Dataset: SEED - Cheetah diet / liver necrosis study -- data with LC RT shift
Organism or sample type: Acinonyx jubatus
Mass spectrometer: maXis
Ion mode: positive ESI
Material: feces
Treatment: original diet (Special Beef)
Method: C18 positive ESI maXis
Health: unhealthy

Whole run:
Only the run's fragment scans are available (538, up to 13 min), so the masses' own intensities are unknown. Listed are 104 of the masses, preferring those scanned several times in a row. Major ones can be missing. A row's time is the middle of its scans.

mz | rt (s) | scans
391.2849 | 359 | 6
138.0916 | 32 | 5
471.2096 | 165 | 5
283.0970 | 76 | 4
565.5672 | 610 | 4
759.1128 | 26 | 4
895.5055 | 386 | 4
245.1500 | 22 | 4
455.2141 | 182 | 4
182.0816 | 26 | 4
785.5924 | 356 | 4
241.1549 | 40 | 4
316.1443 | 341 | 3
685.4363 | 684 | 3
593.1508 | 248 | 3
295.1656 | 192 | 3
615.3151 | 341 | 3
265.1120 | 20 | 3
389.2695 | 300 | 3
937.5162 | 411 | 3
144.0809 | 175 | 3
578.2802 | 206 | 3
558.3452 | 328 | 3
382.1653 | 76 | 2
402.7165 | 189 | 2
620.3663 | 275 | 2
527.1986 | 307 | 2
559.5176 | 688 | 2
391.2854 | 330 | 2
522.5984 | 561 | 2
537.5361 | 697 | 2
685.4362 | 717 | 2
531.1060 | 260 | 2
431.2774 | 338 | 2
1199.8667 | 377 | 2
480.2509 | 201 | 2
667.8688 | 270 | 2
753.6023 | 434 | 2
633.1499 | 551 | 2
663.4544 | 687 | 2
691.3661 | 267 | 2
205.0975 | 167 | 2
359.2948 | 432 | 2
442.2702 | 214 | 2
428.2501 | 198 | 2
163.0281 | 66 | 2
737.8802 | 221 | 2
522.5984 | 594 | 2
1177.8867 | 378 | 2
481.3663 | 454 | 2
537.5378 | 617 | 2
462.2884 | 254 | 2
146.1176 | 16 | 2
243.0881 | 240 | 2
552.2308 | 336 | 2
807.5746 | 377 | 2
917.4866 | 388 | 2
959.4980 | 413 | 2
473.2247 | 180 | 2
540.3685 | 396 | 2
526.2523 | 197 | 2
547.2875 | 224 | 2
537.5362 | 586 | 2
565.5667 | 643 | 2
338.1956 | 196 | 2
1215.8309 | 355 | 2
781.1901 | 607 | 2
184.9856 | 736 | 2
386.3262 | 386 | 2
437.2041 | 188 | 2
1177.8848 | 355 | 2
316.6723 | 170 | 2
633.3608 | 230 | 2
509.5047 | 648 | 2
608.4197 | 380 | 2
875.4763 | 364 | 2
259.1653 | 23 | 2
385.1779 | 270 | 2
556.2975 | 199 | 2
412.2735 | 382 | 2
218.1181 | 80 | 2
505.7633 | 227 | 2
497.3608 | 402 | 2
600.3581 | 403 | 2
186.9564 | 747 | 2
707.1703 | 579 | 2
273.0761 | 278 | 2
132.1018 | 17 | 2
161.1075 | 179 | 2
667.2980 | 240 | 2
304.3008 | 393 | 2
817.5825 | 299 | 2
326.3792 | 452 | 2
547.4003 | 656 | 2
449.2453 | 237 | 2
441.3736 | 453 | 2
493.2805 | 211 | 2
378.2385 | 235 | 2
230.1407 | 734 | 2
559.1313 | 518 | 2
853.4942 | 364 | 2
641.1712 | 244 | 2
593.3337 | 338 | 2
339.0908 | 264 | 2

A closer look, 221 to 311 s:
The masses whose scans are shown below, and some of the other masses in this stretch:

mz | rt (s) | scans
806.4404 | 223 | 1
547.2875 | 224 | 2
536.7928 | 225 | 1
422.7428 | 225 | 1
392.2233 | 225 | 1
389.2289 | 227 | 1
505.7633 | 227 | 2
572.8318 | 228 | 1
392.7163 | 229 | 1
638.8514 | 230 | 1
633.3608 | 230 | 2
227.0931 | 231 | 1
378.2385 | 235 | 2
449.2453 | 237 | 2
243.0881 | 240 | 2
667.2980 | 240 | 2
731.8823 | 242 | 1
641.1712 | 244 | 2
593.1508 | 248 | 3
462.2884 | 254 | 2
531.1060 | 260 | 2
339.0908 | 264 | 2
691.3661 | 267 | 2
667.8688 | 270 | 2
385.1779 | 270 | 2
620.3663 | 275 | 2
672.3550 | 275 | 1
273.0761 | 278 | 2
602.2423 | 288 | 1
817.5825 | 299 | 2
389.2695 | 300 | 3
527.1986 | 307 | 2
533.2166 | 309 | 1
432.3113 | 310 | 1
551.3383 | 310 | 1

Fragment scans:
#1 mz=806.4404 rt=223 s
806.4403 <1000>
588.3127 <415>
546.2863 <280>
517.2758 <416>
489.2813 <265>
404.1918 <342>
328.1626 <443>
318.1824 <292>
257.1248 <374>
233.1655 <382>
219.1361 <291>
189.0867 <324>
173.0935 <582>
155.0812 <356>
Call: Tentative composition C37H60N9O11+.
Assigned peaks: m/z 155.0812 C7H11N2O2+ | m/z 189.0867 C7H13N2O4+ | m/z 219.1361 C10H15N6+ | m/z 233.1655 C14H21N2O+ | m/z 257.1248 C10H17N4O4+ | m/z 318.1824 C17H24N3O3+ | m/z 546.2863 C17H40N9O11+ | m/z 806.4403 C37H60N9O11+ precursor

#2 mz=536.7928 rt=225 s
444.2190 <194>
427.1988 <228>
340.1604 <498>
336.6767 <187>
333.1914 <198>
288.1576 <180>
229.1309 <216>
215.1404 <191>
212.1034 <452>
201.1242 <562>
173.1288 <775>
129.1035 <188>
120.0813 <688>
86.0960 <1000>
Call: Small ions: 173.1288 C8H17N2O2+, 120.0813 C8H10N+, 86.0960 C5H12N+. Possible markers: 120.0813 (phenylalanine immonium), 86.0960 (leucine or isoleucine immonium).

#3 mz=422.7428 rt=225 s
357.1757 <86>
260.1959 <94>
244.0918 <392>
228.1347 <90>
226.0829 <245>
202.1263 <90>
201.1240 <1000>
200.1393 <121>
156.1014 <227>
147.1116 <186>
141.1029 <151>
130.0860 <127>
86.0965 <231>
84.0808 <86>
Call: Small ions: 141.1029 C7H13N2O+, 86.0965 C5H12N+, 84.0808 C5H10N+. Possible markers: 86.0965 (leucine or isoleucine immonium).

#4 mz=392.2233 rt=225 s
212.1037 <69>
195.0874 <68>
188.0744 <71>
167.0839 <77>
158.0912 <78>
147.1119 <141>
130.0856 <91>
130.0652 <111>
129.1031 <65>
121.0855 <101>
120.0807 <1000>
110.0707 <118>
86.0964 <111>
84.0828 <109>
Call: Small ions: 130.0652 C9H8N+, 129.1031 C6H13N2O+, 120.0807 C8H10N+, 86.0964 C5H12N+. Possible markers: 120.0807 (phenylalanine immonium).

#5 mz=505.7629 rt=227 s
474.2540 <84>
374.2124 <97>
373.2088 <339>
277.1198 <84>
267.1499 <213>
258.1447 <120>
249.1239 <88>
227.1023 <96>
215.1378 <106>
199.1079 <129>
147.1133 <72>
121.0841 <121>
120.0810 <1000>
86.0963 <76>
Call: Small ions: 147.1133 C6H15N2O2+, 120.0810 C8H10N+, 86.0963 C5H12N+. Possible markers: 120.0810 (phenylalanine immonium).

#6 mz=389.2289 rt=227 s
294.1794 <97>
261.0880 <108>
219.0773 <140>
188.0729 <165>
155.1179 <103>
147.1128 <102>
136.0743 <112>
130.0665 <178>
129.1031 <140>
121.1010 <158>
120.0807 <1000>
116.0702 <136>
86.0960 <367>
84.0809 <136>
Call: Small ions: 155.1179 C8H15N2O+, 147.1128 C6H15N2O2+, 129.1031 C6H13N2O+, 121.1010 C9H13+, 120.0807 C8H10N+, 116.0702 C5H10NO2+, 86.0960 C5H12N+, 84.0809 C5H10N+. Possible markers: 120.0807 (phenylalanine immonium), 86.0960 (leucine or isoleucine immonium).

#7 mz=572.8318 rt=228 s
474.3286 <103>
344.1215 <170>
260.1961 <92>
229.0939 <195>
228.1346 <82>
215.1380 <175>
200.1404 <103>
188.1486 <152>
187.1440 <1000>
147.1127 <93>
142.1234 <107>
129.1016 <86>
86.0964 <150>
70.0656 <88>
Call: Small ions: 147.1127 C6H15N2O2+, 142.1234 C8H16NO+, 86.0964 C5H12N+, 70.0656 C4H8N+.

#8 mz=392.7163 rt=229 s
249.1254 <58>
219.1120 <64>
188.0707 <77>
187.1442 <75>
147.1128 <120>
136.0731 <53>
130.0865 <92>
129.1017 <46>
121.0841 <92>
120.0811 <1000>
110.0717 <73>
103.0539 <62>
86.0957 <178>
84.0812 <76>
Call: Small ions: 147.1128 C6H15N2O2+, 130.0865 C6H12NO2+, 120.0811 C8H10N+, 103.0539 C8H7+, 84.0812 C5H10N+. Possible markers: 120.0811 (phenylalanine immonium).

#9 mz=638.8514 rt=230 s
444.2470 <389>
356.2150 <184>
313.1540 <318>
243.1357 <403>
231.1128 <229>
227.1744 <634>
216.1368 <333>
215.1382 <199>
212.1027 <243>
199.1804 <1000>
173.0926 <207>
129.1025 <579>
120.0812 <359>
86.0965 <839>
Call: Small ions: 173.0926 C7H13N2O3+, 129.1025 C6H13N2O+, 120.0812 C8H10N+, 86.0965 C5H12N+. Possible markers: 120.0812 (phenylalanine immonium), 86.0965 (leucine or isoleucine immonium).

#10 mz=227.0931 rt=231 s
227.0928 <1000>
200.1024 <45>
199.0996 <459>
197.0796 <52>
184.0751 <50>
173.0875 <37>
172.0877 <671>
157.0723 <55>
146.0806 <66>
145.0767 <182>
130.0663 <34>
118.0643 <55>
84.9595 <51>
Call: Tentative composition C12H11N4O+. The call may need more than this one scan.
Assigned peaks: m/z 118.0643 C8H8N+ | m/z 145.0767 C9H9N2+ (loss of C3H2N2O) | m/z 172.0877 C10H10N3+ (loss of C2HNO) | m/z 227.0928 C12H11N4O+ precursor

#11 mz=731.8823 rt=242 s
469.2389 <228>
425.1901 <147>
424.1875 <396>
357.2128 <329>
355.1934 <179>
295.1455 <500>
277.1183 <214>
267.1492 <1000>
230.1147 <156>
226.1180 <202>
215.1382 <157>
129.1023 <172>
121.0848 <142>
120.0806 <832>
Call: Small ions: 129.1023 C6H13N2O+, 120.0806 C8H10N+. Possible markers: 120.0806 (phenylalanine immonium).

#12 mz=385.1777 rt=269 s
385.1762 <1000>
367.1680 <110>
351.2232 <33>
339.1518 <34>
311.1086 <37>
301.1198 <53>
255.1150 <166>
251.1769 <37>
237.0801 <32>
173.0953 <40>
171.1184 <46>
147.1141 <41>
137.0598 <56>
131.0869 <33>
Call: Tentative composition C21H25N2O5+. A better scan would help confirm this.

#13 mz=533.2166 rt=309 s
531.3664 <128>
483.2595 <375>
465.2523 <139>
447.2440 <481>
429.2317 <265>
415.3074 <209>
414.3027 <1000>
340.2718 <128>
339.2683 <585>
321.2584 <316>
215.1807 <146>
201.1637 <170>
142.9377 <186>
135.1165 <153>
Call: Small ions: 135.1165 C10H15+.

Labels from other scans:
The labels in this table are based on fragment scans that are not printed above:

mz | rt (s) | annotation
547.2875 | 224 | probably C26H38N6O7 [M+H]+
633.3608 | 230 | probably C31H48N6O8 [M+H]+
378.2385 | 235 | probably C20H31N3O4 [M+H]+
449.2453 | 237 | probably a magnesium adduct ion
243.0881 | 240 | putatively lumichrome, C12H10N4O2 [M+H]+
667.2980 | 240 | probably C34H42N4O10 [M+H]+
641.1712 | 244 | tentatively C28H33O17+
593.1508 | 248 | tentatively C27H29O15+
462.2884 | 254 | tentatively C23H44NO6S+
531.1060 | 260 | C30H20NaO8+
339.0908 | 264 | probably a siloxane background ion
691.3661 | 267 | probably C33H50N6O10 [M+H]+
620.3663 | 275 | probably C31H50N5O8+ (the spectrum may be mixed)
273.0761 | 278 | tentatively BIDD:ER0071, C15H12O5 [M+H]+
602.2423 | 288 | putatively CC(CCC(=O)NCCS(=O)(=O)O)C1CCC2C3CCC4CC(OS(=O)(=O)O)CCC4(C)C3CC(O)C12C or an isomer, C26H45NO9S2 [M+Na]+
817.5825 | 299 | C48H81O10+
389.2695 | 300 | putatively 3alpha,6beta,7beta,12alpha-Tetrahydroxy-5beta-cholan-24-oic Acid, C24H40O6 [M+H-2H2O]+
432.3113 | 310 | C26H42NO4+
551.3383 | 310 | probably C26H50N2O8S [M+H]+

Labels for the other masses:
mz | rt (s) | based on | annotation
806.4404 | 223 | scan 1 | tentatively C37H60N9O11+
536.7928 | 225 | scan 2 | unknown
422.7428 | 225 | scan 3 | unknown
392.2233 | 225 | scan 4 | unknown
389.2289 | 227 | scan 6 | unknown
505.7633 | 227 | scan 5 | unknown
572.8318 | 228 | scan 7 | unknown
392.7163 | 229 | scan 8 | unknown
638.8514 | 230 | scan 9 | unknown
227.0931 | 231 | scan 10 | tentatively C12H11N4O+
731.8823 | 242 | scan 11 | unknown
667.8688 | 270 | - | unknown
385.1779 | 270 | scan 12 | tentatively C21H25N2O5+
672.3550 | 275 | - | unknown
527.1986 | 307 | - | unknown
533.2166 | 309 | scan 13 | unknown